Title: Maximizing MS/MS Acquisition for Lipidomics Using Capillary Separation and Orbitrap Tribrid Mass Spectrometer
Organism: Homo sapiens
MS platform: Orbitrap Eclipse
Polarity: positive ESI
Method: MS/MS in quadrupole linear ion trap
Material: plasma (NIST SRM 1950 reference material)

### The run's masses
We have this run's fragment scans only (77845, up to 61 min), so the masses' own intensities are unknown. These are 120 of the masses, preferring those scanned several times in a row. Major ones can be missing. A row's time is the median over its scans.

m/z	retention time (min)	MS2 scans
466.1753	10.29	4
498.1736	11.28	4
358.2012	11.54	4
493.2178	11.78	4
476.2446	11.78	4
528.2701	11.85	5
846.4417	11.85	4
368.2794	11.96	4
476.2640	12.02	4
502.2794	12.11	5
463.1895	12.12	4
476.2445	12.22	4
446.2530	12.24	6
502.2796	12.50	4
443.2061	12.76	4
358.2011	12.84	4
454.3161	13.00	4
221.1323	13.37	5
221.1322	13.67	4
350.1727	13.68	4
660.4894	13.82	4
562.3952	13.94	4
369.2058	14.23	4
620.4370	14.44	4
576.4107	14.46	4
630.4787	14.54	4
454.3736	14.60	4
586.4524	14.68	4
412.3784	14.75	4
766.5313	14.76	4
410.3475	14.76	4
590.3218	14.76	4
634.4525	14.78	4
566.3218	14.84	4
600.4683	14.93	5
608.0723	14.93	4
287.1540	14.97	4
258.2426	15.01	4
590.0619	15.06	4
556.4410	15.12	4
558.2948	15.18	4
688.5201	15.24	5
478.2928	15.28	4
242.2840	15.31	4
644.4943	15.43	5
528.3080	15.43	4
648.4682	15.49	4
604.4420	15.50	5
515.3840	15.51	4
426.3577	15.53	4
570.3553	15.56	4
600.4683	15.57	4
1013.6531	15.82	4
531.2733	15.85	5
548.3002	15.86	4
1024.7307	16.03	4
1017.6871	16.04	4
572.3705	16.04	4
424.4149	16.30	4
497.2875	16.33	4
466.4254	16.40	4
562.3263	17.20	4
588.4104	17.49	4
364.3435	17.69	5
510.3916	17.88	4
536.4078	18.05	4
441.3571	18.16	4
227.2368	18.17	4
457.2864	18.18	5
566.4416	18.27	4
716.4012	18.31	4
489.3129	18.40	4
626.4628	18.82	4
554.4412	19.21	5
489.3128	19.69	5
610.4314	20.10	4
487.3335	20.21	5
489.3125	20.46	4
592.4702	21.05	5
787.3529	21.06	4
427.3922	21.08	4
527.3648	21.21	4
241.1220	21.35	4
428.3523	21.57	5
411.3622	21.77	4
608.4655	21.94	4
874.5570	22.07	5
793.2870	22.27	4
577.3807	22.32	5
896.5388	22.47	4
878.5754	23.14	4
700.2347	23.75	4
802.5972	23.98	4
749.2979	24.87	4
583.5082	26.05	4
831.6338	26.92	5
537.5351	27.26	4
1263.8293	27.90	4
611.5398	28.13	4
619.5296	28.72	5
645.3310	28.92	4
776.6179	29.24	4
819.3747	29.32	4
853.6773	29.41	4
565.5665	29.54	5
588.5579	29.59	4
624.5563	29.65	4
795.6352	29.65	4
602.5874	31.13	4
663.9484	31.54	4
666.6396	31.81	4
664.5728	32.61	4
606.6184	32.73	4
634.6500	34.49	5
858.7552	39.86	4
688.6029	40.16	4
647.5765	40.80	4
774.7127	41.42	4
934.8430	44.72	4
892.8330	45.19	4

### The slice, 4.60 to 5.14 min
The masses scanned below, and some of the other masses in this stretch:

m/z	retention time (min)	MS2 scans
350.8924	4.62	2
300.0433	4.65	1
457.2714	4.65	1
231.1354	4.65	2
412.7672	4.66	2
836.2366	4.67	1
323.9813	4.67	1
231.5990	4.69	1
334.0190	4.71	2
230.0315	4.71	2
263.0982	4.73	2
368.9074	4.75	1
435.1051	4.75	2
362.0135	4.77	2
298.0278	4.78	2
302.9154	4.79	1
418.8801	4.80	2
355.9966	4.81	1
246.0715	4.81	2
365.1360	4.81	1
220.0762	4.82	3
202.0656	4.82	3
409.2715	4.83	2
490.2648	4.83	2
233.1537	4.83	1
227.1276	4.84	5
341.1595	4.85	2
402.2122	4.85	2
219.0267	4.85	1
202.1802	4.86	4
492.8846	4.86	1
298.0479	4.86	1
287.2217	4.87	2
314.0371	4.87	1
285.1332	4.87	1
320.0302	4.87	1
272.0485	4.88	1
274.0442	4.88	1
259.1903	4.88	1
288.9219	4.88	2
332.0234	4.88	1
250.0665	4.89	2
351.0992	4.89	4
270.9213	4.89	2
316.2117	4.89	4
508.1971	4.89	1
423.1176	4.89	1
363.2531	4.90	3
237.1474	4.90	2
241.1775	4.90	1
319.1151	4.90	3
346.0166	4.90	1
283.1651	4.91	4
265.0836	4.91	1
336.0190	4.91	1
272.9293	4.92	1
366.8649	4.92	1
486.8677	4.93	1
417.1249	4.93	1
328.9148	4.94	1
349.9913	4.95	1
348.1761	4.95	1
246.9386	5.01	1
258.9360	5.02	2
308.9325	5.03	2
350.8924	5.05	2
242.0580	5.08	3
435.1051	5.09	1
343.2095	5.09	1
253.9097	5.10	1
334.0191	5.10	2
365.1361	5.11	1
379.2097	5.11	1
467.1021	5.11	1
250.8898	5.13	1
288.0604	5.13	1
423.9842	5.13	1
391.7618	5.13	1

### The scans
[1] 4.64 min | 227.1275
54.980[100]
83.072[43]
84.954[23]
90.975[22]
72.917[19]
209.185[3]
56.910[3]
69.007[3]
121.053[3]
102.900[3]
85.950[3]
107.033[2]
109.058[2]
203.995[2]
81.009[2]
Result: The ion is C12H19O4+. A better scan would help confirm this. Much of the strong signal is not assigned to this ion.

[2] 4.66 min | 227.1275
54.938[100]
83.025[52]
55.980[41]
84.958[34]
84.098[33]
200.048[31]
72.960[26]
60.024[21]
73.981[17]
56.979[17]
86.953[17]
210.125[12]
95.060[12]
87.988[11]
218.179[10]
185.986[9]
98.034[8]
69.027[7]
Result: The ion is C12H19O4+. A better scan would help confirm this. Much of the strong signal is not assigned to this ion.

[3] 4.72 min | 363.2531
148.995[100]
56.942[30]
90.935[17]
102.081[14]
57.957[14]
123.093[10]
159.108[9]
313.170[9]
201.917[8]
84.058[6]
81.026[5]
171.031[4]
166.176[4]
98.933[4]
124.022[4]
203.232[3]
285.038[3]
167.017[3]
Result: The ion is C22H35O4+. A better scan would help confirm this. Much of the strong signal is not assigned to this ion.

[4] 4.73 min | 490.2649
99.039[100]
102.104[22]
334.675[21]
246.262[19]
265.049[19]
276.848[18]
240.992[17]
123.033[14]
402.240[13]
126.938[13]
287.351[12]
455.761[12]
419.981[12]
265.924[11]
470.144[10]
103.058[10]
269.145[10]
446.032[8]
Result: Ion formula probably C23H40NO10+. Much of the strong signal is not assigned to this ion.

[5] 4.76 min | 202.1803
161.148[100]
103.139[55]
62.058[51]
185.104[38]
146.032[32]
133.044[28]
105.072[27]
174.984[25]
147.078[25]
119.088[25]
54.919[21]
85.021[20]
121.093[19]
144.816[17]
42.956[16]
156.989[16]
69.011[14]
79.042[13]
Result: Ion formula probably C11H24NO2+. Much of the strong signal is not assigned to this ion.

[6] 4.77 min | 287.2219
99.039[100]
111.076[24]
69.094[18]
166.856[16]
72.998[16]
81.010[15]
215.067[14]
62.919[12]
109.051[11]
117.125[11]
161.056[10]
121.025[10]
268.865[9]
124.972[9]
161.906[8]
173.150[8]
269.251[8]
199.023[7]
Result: Ion formula probably C16H31O4+. Much of the strong signal is not assigned to this ion.

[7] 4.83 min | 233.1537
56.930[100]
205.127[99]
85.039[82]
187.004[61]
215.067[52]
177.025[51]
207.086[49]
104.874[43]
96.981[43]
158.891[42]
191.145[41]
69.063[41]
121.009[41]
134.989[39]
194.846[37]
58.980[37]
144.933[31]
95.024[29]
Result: Unassigned.

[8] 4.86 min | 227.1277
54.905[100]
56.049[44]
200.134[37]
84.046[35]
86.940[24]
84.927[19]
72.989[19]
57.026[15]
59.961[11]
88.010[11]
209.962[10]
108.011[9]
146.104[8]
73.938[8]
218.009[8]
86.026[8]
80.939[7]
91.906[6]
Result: The ion is C12H19O4+. A better scan would help confirm this. Much of the strong signal is not assigned to this ion.

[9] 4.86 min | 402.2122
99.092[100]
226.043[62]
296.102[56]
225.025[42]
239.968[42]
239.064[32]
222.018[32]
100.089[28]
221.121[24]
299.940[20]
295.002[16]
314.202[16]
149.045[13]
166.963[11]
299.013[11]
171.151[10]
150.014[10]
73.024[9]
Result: Reads as siloxane background ion. A better scan would help confirm this. Confidence 0.93.

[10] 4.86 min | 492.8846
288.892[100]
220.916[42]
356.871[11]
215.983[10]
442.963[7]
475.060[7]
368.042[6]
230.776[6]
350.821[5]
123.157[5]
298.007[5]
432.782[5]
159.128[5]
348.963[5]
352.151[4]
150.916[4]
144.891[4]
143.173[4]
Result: Reads as inorganic or metal-containing ion. Confidence 0.65.

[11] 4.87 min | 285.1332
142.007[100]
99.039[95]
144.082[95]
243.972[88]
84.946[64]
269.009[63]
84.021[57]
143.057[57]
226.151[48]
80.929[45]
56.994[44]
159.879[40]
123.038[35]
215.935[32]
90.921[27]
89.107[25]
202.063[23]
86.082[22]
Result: Ion formula probably C14H21O6+. Another ion of the same compound would help confirm this. Much of the strong signal is not assigned to this ion.

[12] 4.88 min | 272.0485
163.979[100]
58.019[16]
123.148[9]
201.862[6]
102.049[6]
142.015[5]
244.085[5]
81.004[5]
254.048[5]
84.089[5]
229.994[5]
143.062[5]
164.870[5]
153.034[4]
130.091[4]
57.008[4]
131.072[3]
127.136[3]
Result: Candidate ion formulas, none certain: C13H10N3O2S+, score 0.11.

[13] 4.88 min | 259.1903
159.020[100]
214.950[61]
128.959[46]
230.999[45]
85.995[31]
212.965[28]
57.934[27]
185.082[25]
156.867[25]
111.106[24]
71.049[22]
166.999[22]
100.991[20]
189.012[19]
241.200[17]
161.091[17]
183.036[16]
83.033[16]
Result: No confident match or formula.

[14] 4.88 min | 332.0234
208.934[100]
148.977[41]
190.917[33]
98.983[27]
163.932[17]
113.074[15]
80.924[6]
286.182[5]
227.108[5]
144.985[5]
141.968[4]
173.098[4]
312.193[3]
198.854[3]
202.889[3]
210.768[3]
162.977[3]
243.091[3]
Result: Reads as inorganic or metal-containing ion. Confidence 0.65.

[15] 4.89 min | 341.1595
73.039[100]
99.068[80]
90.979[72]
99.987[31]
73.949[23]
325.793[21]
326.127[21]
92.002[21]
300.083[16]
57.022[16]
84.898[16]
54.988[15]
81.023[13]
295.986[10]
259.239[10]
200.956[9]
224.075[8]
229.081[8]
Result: Not annotated.

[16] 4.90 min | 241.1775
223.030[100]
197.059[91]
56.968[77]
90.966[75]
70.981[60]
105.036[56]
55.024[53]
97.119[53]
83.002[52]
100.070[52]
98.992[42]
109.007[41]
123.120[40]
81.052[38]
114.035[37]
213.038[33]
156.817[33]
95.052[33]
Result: No annotation.

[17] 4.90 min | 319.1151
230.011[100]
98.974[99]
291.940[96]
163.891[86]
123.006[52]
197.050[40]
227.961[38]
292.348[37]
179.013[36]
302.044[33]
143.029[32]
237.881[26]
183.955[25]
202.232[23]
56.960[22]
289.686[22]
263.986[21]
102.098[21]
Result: Ion formula probably C15H20NaO6+. Much of the strong signal is not assigned to this ion.

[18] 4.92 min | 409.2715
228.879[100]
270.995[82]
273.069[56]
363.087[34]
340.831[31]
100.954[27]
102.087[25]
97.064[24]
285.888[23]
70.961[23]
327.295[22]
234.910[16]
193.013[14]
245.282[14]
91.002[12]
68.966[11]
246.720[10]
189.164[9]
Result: Ion formula probably C22H42KO4+. Another ion of the same compound would help confirm this. Much of the strong signal is not assigned to this ion.

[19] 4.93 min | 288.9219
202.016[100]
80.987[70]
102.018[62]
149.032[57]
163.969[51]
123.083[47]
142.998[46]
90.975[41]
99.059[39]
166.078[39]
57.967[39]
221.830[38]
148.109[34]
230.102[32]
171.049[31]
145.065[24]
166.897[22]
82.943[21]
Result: Unknown.

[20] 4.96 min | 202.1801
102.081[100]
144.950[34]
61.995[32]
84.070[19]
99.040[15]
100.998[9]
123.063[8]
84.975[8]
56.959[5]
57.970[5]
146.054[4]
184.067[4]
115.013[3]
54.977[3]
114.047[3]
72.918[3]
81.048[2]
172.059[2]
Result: Ion formula probably C11H24NO2+. Much of the strong signal is not assigned to this ion.

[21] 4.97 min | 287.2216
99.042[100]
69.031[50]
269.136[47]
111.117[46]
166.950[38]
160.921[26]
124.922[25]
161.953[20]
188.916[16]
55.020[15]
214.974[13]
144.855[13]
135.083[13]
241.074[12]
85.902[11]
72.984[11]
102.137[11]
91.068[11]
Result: Ion formula probably C16H31O4+. Much of the strong signal is not assigned to this ion.

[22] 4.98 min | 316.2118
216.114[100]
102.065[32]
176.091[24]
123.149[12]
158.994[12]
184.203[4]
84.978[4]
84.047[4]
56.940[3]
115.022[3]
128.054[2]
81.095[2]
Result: Ion formula probably C16H30NO5+. Confidence 0.53.
Peak assignments: 176.091: C7H14NO4+; 216.114: C14H16O2+•

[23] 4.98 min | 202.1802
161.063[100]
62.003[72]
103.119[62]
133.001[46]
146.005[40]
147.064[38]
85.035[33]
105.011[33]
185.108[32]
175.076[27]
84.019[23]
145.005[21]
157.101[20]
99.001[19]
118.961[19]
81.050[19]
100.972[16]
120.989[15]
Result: Ion formula probably C11H24NO2+. Much of the strong signal is not assigned to this ion.

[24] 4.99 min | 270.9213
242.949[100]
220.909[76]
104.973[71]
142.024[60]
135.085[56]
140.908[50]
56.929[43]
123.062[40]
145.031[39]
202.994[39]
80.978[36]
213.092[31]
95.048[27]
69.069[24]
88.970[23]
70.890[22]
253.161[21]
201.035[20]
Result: Unknown.

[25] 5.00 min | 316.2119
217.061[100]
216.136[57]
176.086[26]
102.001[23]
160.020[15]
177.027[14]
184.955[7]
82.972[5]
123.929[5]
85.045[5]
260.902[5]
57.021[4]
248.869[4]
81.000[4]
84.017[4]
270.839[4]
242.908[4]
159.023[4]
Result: Ion formula probably C16H30NO5+. Much of the strong signal is not assigned to this ion.

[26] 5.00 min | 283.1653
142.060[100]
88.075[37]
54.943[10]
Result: Ion formula probably C14H23N2O4+. A better scan would help confirm this. Much of the strong signal is not assigned to this ion.

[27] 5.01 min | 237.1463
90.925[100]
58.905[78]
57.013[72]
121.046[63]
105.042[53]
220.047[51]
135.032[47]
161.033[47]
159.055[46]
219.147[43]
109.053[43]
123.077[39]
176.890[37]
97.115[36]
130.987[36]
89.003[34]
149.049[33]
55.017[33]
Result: No annotation.

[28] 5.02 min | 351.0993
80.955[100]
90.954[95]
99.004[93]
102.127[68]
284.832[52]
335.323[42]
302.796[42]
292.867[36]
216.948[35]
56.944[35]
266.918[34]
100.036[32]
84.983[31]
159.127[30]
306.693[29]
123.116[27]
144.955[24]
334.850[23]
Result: Unassigned.

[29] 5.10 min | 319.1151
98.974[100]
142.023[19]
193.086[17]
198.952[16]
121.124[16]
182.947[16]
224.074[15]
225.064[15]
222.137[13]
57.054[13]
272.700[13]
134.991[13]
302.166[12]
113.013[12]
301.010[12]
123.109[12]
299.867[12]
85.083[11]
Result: Ion formula probably C15H20NaO6+. Much of the strong signal is not assigned to this ion.

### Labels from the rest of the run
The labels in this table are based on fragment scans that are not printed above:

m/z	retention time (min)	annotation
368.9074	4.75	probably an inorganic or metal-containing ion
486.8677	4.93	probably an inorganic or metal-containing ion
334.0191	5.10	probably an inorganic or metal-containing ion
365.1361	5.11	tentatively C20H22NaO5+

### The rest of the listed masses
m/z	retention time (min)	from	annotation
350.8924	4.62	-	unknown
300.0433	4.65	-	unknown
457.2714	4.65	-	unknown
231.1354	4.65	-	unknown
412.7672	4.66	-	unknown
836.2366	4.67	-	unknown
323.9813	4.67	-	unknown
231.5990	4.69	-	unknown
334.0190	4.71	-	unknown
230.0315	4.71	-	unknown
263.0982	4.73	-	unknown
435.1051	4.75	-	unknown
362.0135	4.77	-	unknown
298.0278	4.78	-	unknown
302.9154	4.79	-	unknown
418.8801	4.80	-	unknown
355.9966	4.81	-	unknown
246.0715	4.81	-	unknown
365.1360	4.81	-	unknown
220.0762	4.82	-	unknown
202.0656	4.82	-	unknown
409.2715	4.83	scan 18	tentatively C22H42KO4+ (the spectrum may be mixed)
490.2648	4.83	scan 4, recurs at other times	tentatively C23H40NO10+ (the spectrum may be mixed) (perhaps background, or a peak's tail)
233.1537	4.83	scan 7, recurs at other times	unknown (perhaps background, or a peak's tail)
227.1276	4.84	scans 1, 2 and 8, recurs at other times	probably C12H19O4+ (the spectrum may be mixed) (perhaps background, or a peak's tail)
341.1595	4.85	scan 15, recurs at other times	unknown (perhaps background, or a peak's tail)
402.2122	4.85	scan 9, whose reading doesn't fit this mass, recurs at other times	unknown (perhaps background, or a peak's tail)
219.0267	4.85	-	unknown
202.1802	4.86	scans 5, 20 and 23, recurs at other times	tentatively C11H24NO2+ (the spectrum may be mixed) (perhaps background, or a peak's tail)
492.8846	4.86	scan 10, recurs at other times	probably an inorganic or metal-containing ion (perhaps background, or a peak's tail)
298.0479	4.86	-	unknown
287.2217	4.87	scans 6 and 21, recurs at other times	tentatively C16H31O4+ (the spectrum may be mixed) (perhaps background, or a peak's tail)
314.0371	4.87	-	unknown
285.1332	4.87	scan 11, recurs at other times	tentatively C14H21O6+ (the spectrum may be mixed) (perhaps background, or a peak's tail)
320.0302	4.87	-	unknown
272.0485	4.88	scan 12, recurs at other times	unknown (perhaps background, or a peak's tail)
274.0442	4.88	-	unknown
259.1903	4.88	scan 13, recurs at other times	unknown (perhaps background, or a peak's tail)
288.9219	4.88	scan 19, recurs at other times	unknown (perhaps background, or a peak's tail)
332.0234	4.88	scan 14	probably an inorganic or metal-containing ion
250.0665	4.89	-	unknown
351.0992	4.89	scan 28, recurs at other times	unknown (perhaps background, or a peak's tail)
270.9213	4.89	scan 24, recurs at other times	unknown (perhaps background, or a peak's tail)
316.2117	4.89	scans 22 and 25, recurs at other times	tentatively C16H30NO5+ (perhaps background, or a peak's tail)
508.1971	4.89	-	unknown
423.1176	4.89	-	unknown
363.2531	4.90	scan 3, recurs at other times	probably C22H35O4+ (the spectrum may be mixed) (perhaps background, or a peak's tail)
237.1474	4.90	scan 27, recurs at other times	unknown (perhaps background, or a peak's tail)
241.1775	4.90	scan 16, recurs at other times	unknown (perhaps background, or a peak's tail)
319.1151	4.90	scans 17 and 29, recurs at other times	tentatively C15H20NaO6+ (the spectrum may be mixed) (perhaps background, or a peak's tail)
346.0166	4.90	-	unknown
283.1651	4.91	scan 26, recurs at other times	tentatively C14H23N2O4+ (the spectrum may be mixed) (perhaps background, or a peak's tail)
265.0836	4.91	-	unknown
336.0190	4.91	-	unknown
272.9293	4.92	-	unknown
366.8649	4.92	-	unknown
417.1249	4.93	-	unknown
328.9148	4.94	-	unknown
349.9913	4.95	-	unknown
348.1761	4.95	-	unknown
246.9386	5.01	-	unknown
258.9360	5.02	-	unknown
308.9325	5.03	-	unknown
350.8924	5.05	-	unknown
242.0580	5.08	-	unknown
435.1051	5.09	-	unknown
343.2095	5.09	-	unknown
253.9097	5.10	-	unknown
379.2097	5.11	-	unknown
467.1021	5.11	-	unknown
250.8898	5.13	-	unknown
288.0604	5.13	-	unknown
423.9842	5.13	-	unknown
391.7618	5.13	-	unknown